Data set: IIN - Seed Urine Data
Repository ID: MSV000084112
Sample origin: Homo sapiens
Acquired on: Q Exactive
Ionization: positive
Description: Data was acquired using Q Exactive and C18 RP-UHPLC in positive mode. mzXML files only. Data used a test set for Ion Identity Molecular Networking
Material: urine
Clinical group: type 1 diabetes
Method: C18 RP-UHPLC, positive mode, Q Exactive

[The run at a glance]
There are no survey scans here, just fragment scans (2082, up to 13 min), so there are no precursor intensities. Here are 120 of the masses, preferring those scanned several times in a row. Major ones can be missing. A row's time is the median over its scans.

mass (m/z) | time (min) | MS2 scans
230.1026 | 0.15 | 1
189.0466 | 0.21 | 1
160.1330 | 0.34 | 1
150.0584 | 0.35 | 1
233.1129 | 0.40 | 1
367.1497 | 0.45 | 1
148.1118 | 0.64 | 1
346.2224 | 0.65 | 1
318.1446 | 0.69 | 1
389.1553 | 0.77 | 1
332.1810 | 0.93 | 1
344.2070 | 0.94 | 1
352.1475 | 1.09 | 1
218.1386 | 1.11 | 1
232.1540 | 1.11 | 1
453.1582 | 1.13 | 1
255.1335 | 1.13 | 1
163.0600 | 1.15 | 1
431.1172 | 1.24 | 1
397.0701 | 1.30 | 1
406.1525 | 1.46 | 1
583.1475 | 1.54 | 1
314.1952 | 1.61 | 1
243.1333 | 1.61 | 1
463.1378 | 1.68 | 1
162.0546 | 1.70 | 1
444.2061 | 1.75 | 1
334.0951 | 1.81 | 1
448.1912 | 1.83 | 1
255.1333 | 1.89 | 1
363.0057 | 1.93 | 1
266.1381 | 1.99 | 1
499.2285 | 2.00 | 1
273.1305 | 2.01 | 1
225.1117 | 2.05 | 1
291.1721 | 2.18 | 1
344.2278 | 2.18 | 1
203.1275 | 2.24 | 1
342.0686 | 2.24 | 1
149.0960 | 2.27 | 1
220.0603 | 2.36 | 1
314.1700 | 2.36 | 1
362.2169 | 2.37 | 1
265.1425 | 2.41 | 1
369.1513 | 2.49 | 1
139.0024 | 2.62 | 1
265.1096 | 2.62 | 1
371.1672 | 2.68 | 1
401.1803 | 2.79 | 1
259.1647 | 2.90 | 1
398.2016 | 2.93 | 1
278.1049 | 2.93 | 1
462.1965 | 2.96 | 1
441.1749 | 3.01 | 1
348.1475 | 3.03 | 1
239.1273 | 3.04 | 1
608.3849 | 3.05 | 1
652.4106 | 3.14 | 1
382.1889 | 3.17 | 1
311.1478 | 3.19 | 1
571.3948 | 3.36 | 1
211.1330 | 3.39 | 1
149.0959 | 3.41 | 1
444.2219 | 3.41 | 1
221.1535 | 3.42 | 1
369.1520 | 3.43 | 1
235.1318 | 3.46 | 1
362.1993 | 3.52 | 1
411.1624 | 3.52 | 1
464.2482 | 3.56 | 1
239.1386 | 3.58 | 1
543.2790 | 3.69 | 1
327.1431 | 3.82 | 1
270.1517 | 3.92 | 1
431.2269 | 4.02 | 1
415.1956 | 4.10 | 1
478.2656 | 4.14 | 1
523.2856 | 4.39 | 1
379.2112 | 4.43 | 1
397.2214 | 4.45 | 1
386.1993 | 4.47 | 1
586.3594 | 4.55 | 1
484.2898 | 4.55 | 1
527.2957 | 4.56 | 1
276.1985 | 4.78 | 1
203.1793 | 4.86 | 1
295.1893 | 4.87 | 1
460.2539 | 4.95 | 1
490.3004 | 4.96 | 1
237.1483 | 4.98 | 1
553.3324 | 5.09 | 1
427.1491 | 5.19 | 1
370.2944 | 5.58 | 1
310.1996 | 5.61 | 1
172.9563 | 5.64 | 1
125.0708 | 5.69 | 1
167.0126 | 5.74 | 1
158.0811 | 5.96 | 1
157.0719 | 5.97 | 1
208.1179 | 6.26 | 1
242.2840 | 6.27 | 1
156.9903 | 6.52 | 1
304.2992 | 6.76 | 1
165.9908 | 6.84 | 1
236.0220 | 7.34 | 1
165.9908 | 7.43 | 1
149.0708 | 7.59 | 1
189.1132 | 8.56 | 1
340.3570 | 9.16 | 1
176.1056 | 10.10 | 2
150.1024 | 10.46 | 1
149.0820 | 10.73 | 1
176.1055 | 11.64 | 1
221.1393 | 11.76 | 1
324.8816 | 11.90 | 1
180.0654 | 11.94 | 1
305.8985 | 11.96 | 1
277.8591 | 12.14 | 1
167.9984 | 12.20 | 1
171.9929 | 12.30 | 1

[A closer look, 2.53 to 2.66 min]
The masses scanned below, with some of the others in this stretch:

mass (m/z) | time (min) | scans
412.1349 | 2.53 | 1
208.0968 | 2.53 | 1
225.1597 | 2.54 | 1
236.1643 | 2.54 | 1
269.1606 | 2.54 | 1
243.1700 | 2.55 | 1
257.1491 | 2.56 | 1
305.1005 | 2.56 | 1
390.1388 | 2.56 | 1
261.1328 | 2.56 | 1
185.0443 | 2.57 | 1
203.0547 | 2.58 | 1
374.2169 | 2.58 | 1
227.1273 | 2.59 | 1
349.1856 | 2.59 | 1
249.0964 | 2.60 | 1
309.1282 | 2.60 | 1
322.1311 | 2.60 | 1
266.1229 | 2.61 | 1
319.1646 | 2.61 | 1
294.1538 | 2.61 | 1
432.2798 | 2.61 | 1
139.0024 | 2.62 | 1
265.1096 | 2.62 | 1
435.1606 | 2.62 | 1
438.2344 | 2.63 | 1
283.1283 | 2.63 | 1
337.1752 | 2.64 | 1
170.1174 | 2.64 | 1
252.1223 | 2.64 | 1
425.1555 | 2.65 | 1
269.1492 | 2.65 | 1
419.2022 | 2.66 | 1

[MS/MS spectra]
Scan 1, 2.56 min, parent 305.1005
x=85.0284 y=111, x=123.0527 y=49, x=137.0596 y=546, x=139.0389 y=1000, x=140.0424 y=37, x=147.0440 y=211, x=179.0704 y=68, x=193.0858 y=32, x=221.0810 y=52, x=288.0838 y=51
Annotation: The ion is C16H17O6+. Estimated probability 1.00. Class: Flavonoids.
Assigned peaks:
  85.0284: C4H5O2+
  137.0596: C8H9O2+
  139.0389: C7H7O3+
  147.0440: C9H7O2+
  179.0704: C10H11O3+
  221.0810: C12H13O4+ loss of C4H4O2

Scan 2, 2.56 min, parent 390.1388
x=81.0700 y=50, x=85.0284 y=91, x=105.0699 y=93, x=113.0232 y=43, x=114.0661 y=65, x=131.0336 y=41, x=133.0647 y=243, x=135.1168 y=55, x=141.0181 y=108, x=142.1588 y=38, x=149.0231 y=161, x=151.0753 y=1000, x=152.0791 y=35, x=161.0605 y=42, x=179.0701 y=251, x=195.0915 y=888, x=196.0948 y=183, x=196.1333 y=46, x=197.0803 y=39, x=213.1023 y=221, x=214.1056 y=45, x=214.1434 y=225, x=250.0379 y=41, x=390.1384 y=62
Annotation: The ion is C16H24NO10+. Estimated probability 1.00.
Assigned peaks:
  81.0700: C6H9+
  85.0284: C4H5O2+
  105.0699: C8H9+
  113.0232: C5H5O3+
  131.0336: C5H7O4+
  133.0647: C9H9O+
  135.1168: C10H15+
  141.0181: C6H5O4+
  149.0231: C8H5O3+
  151.0753: C9H11O2+
  161.0605: C10H9O2+
  179.0701: C10H11O3+
  196.1333: C11H18NO2+
  214.1434: C11H20NO3+
  390.1384: C16H24NO10+ (precursor)

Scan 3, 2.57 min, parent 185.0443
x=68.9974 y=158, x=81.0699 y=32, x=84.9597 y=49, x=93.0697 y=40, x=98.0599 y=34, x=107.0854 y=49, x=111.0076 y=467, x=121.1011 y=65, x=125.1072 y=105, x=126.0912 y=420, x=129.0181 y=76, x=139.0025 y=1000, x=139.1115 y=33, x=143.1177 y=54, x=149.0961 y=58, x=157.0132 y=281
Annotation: Likely formula C8H8O5 ([M+H]+, ion C8H9O5+). Estimated probability 0.73.
Assigned peaks:
  68.9974: C3HO2+
  111.0076: C5H3O3+ loss of C3H6O2
  129.0181: C5H5O4+ loss of C3H4O
  157.0132: C6H5O5+ loss of C2H4

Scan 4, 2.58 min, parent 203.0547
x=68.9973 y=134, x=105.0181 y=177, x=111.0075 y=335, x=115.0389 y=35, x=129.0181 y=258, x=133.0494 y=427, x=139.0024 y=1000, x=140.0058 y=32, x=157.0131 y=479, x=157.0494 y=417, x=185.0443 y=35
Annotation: The ion is C8H11O6+. Estimated probability 1.00.
Assigned peaks:
  68.9973: C3HO2+
  105.0181: C3H5O4+ loss of C5H6O2
  111.0075: C5H3O3+ loss of C3H8O3
  129.0181: C5H5O4+ loss of C3H6O2
  133.0494: C5H9O4+ loss of C3H2O2
  157.0131: C6H5O5+ loss of C2H6O
  157.0494: C7H9O4+ loss of CH2O2

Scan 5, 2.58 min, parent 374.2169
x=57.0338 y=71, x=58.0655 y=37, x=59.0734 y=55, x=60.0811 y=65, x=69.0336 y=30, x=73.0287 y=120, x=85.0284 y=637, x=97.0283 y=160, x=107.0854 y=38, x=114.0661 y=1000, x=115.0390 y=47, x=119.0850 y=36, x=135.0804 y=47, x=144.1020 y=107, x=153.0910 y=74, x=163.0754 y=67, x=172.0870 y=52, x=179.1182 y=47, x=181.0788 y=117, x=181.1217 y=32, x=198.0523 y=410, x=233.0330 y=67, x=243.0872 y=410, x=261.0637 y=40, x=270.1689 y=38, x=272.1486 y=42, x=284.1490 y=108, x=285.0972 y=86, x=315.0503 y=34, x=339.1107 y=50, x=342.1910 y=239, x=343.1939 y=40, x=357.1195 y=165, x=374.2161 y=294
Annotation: Likely formula C18H31NO7 ([M+H]+, ion C18H32NO7+). This scan alone may not settle the call. Estimated probability 0.74.
Assigned peaks:
  57.0338: C3H5O+
  60.0811: C3H10N+
  73.0287: C3H5O2+
  85.0284: C4H5O2+
  97.0283: C5H5O2+
  115.0390: C5H7O3+
  135.0804: C9H11O+
  144.1020: C7H14NO2+
  153.0910: C9H13O2+
  163.0754: C10H11O2+
  198.0523: C9H10O5+•
  272.1486: C13H22NO5+
  284.1490: C14H22NO5+ loss of C4H10O2
  342.1910: C17H28NO6+ loss of CH4O
  374.2161: C18H32NO7+ (precursor)

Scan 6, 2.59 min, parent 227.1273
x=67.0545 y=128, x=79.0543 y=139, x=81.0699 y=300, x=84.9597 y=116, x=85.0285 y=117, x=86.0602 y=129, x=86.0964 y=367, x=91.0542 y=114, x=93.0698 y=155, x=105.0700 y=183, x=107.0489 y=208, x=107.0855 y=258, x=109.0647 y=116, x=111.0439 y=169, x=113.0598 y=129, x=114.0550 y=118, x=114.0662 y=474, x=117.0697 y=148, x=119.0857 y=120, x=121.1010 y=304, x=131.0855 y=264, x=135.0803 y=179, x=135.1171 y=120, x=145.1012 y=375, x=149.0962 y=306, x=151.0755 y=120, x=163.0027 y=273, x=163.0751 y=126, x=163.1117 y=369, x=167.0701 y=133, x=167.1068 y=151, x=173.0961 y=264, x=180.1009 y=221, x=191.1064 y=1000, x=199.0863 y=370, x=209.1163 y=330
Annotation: Mass differences fit H2O to 209.1163, 2 H2O to 191.1064, CH2O2 + H2O to 163.1117, C6H10O4 to 81.0699. Fragments with one fitting formula: 167.1068 C10H15O2+, 163.1117 C11H15O+, 151.0755 C9H11O2+, 149.0962 C10H13O+, 135.1171 C10H15+, 135.0803 C9H11O+, 121.1010 C9H13+, 119.0857 C9H11+, 113.0598 C6H9O2+, 111.0439 C6H7O2+, 109.0647 C7H9O+, 107.0855 C8H11+, 107.0489 C7H7O+, 105.0700 C8H9+, 93.0698 C7H9+, 91.0542 C7H7+, 86.0964 C5H12N+, 85.0285 C4H5O2+, 81.0699 C6H9+, 79.0543 C6H7+, 67.0545 C5H7+.

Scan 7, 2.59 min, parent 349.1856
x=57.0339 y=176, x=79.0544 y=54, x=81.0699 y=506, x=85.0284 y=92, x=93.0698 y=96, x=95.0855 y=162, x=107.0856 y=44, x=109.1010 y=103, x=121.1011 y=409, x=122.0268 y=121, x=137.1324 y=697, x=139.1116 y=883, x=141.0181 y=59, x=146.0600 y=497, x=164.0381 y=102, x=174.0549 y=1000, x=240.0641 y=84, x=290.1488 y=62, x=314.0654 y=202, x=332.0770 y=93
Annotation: Best ion formula, uncertain: C16H29O8+. Another ion of the same compound would help confirm this. Estimated probability 0.54.
Assigned peaks:
  57.0339: C3H5O+
  79.0544: C6H7+
  81.0699: C6H9+
  85.0284: C4H5O2+
  93.0698: C7H9+
  95.0855: C7H11+
  107.0856: C8H11+
  109.1010: C8H13+
  121.1011: C9H13+
  137.1324: C10H17+
  139.1116: C9H15O+
  141.0181: C6H5O4+

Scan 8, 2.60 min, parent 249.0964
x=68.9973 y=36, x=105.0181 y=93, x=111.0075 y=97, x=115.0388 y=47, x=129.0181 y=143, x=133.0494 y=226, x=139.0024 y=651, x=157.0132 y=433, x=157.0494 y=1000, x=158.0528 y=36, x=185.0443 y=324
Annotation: Likely formula C10H16O7 ([M+H]+, ion C10H17O7+). Estimated probability 1.00. Class: Carboxylic acids and derivatives.
Assigned peaks:
  105.0181: C3H5O4+
  111.0075: C5H3O3+
  115.0388: C5H7O3+
  129.0181: C5H5O4+
  133.0494: C5H9O4+
  157.0494: C7H9O4+ loss of C3H8O3
  185.0443: C8H9O5+

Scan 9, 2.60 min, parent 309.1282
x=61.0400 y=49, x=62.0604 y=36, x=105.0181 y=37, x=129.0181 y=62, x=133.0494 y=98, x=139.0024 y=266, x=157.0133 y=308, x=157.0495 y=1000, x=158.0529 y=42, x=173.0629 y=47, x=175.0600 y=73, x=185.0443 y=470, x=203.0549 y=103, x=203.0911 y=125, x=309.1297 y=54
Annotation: Fragments with one fitting formula: 157.0495 C7H9O4+, 133.0494 C5H9O4+.

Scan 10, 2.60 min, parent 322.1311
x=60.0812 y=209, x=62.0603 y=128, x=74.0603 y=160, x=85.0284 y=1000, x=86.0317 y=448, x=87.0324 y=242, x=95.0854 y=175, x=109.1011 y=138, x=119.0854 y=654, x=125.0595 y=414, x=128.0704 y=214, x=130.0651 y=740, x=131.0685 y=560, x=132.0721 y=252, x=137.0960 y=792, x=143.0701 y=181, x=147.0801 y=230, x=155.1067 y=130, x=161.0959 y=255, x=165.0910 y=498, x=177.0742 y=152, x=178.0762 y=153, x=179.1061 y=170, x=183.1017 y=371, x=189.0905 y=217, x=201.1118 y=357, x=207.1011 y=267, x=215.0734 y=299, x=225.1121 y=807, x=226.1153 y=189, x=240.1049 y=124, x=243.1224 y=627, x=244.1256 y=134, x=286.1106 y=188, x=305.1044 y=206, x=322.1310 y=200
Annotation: Likely formula C13H23NO6S ([M+H]+, ion C13H24NO6S+). Estimated probability 0.78.
Assigned peaks:
  60.0812: C3H10N+
  62.0603: C2H8NO+
  74.0603: C3H8NO+
  85.0284: C4H5O2+
  95.0854: C7H11+
  109.1011: C8H13+
  119.0854: C9H11+
  125.0595: C7H9O2+
  128.0704: C6H10NO2+
  130.0651: C9H8N+
  137.0960: C9H13O+
  143.0701: C7H11O3+
  147.0801: C10H11O+
  155.1067: C9H15O2+
  161.0959: C11H13O+
  165.0910: C10H13O2+
  179.1061: C11H15O2+
  183.1017: C10H15O3+
  189.0905: C12H13O2+
  201.1118: C10H17O4+
  207.1011: C12H15O3+
  215.0734: C10H15O3S+
  225.1121: C12H17O4+
  240.1049: C12H18NO2S+
  243.1224: C12H19O5+ loss of CH5NOS
  286.1106: C13H20NO4S+ loss of 2 H2O
  305.1044: C13H21O6S+ loss of NH3
  322.1310: C13H24NO6S+ (precursor)

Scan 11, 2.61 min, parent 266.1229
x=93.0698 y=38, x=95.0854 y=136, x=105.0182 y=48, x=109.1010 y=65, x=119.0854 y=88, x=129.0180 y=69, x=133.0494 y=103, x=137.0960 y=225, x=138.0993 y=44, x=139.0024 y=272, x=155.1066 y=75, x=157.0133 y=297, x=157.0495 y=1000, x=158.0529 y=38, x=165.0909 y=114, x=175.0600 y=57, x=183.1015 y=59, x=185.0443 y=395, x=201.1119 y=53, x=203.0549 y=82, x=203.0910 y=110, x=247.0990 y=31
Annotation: Elutes with scan 8, and the two masses fit one molecule, C10H16O7, as [M+H]+ there and [M+NH4]+ here. The ion is then C10H20NO7+.
Assigned peaks:
  95.0854: C7H11+
  105.0182: C3H5O4+
  109.1010: C8H13+
  119.0854: C9H11+
  129.0180: C5H5O4+
  133.0494: C5H9O4+
  137.0960: C9H13O+
  155.1066: C9H15O2+
  157.0495: C7H9O4+
  175.0600: C7H11O5+ loss of C3H9NO2
  185.0443: C8H9O5+
  203.0549: C8H11O6+
  203.0910: C9H15O5+ loss of CH5NO2
Ranked candidates for C10H16O7 [M+NH4]+:
  CCOC(=O)CC(O)(CC(=O)OCC)C(=O)O: 0.24
  5-ethoxy-3-ethoxycarbonyl-3-hydroxy-5-oxopentanoic acid, CCOC(=O)CC(O)(CC(=O)O)C(=O)OCC: 0.18
  2-ethoxy-3-(2-ethoxy-2-oxoethyl)butanedioic acid, CCOC(=O)CC(C(=O)O)C(OCC)C(=O)O: 0.04
  2-ethoxy-2-(2-ethoxy-2-oxoethyl)butanedioic acid, CCOC(=O)CC(CC(=O)O)(OCC)C(=O)O: 0.03
  not listed: 0.51

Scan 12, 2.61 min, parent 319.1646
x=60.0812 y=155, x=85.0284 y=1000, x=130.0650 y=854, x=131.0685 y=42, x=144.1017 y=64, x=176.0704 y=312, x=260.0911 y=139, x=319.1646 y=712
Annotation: [M+H]+ of C17H22N2O4; best candidate, uncertain: C[N+](C)(C)CC(CC(=O)[O-])OC(=O)Cc1c[nH]c2ccccc12. Estimated probability 0.63.
Assigned peaks:
  60.0812: C3H10N+
  85.0284: C4H5O2+
  130.0650: C9H8N+
  144.1017: C7H14NO2+
  176.0704: C10H10NO2+
  260.0911: C14H14NO4+ loss of C3H9N
  319.1646: C17H23N2O4+ (precursor)
Ranked candidates for C17H22N2O4 [M+H]+:
  C[N+](C)(C)CC(CC(=O)[O-])OC(=O)Cc1c[nH]c2ccccc12: 0.63
  not listed: 0.37

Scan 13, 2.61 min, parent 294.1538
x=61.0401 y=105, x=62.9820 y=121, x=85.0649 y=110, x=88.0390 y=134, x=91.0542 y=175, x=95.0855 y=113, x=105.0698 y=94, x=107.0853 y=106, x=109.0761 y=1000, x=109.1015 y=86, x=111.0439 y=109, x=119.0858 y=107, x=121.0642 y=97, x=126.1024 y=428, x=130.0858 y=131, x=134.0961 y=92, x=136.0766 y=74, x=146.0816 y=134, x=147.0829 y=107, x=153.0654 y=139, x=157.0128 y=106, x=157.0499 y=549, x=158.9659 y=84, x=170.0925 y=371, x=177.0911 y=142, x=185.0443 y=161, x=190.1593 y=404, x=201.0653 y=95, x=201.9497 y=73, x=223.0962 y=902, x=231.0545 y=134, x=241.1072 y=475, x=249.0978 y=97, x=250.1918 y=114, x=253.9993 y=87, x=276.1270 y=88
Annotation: Best ion formula, uncertain: C12H24NO7+. The call may need more than this one scan. Estimated probability 0.50.
Assigned peaks:
  85.0649: C5H9O+
  91.0542: C7H7+
  95.0855: C7H11+
  105.0698: C8H9+
  107.0853: C8H11+
  109.1015: C8H13+
  111.0439: C6H7O2+
  119.0858: C9H11+
  121.0642: C8H9O+
  157.0128: C6H5O5+
  157.0499: C7H9O4+
  177.0911: C11H13O2+
  223.0962: C12H15O4+
  241.1072: C12H17O5+ loss of 2 H2O + NH3
Ranked candidates for C12H20O7 [M+NH4]+:
  Triethyl citrate, CCOC(=O)CC(O)(CC(=O)OCC)C(=O)OCC: 0.42
  not listed: 0.58

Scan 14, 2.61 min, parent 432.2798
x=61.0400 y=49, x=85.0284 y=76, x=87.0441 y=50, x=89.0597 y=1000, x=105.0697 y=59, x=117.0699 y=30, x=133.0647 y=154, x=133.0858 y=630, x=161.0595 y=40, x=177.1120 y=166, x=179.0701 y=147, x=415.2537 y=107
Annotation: Likely Nonaethylene glycol, OCCOCCOCCOCCOCCOCCOCCOCCOCCO (C18H38O10, [M+NH4]+). Estimated probability 0.76.
Assigned peaks:
  85.0284: C4H5O2+
  87.0441: C4H7O2+
  89.0597: C4H9O2+ from *CCOCCO
  105.0697: C8H9+
  133.0647: C9H9O+
  133.0858: C6H13O3+ from *CCOCCOCCO
  177.1120: C8H17O4+ from *CCOCCOCCOCCO
  179.0701: C10H11O3+
  415.2537: C18H39O10+ loss of NH3
Ranked candidates for C18H38O10 [M+NH4]+:
  Nonaethylene glycol, OCCOCCOCCOCCOCCOCCOCCOCCOCCO: 0.76
  not listed: 0.24

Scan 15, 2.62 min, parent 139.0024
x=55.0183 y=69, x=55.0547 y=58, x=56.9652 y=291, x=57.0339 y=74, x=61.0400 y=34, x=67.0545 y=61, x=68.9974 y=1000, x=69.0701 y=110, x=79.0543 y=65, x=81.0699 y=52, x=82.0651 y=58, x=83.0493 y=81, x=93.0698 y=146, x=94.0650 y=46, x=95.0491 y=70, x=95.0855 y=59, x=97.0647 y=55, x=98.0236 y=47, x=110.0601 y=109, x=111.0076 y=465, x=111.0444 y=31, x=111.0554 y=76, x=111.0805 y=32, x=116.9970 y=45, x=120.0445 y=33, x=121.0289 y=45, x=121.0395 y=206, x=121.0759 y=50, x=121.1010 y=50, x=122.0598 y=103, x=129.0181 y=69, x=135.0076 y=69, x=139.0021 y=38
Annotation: The ion is C6H3O4+. Estimated probability 0.93.
Assigned peaks:
  55.0183: C3H3O+ loss of C3O3
  68.9974: C3HO2+ loss of C3H2O2
  111.0076: C5H3O3+ loss of CO
  139.0021: C6H3O4+ (precursor)

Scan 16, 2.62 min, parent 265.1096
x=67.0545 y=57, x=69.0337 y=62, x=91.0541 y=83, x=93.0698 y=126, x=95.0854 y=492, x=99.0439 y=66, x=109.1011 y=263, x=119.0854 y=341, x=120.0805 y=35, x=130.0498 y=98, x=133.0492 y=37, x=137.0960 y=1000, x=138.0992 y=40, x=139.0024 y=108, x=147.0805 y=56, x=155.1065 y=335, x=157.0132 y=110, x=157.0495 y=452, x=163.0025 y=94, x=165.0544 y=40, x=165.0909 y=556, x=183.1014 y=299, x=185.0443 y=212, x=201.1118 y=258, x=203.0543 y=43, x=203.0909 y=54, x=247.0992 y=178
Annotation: Mass differences fit H2O to 247.0992. Formula candidates: C11H21O5S+, score 0.86; C14H18ClN2O+, score 0.13. The first would be C11H20O5S as [M+H]+. Assuming C11H21O5S+: assigned product ions: 247.0992 C11H19O4S+, 203.0909 C9H15O5+, 201.1118 C10H17O4+, 183.1014 C10H15O3+, 165.0909 C10H13O2+, 157.0495 C7H9O4+, 155.1065 C9H15O2+, 147.0805 C10H11O+, 137.0960 C9H13O+, 119.0854 C9H11+, 109.1011 C8H13+, 99.0439 C5H7O2+, 95.0854 C7H11+, 93.0698 C7H9+, 91.0541 C7H7+, 69.0337 C4H5O+, 67.0545 C5H7+.

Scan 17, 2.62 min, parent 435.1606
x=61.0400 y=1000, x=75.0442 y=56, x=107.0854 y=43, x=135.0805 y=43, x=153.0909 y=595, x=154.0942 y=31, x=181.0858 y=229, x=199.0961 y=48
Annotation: Formula candidates: C17H27N2O11+, score 0.85. The first would be C17H26N2O11 as [M+H]+. Assuming C17H27N2O11+: fragment formulas: 199.0961 C10H15O4+, 181.0858 C10H13O3+, 153.0909 C9H13O2+, 135.0805 C9H11O+, 107.0854 C8H11+, 75.0442 C3H7O2+.

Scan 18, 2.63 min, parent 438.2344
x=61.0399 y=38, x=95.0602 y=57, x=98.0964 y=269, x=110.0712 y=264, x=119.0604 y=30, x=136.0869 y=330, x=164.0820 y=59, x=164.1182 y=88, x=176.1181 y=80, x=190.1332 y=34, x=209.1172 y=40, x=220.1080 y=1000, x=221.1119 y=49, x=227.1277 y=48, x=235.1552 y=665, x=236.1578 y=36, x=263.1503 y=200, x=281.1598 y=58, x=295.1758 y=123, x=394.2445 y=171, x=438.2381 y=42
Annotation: Mass differences fit CO2 to 394.2445, C8H13NO5 to 235.1552. Fragments with one fitting formula: 164.1182 C9H14N3+, 136.0869 C7H10N3+, 110.0712 C5H8N3+, 98.0964 C6H12N+, 95.0602 C5H7N2+. Formula candidates: C20H32N5O6+, score 0.26.

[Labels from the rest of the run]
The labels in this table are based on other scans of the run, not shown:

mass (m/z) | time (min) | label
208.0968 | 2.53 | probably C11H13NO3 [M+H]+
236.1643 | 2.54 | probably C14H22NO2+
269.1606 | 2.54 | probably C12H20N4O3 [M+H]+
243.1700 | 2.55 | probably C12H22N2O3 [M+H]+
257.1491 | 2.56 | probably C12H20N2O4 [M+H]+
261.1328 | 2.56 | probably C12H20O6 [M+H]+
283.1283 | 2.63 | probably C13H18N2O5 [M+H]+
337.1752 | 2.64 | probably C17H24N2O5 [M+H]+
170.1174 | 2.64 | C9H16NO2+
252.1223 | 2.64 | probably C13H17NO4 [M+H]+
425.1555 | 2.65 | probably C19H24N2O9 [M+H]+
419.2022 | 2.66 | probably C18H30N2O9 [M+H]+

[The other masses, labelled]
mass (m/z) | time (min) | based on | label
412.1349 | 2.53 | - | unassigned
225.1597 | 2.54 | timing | probably [M+H-H2O]+ of the molecule that gives 243.1700 (C12H22N2O3)
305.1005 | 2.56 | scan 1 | C16H17O6+
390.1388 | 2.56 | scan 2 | C16H24NO10+
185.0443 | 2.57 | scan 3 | probably C8H8O5 [M+H]+
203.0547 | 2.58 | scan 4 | C8H11O6+
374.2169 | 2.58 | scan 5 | probably C18H31NO7 [M+H]+
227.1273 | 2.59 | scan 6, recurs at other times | unassigned (perhaps background, or a peak's tail)
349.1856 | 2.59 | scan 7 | tentatively C16H29O8+
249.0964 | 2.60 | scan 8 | probably C10H16O7 [M+H]+
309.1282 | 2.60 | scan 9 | unassigned
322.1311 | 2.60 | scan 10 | probably C13H23NO6S [M+H]+
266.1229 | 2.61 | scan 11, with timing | probably [M+NH4]+ of the molecule that gives 249.0964 (C10H16O7)
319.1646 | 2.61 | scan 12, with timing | tentatively C[N+](C)(C)CC(CC(=O)[O-])OC(=O)Cc1c[nH]c2ccccc12, C17H22N2O4 [M+H]+, though it may just be [M+H-H2O]+ of the molecule that gives 337.1752 (C17H24N2O5)
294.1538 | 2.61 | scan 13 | tentatively C12H24NO7+
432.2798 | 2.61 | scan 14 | likely Nonaethylene glycol, C18H38O10 [M+NH4]+, usually a lab contaminant
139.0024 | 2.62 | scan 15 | C6H3O4+
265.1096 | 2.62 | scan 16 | unassigned
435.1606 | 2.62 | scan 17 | unassigned
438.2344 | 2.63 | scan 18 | unassigned
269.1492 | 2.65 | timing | probably [M+NH4]+ of the molecule that gives 252.1223 (C13H17NO4)

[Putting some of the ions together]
- At 2.55 min, 2 masses probably come from one molecule, C12H22N2O3: 243.1700 [M+H]+ and 225.1597 [M+H-H2O]+.
- At 2.60 min, 2 masses probably come from one molecule, C10H16O7: 249.0964 [M+H]+ and 266.1229 [M+NH4]+.
- At 2.64 min, 2 masses probably come from one molecule, C13H17NO4: 252.1223 [M+H]+ and 269.1492 [M+NH4]+.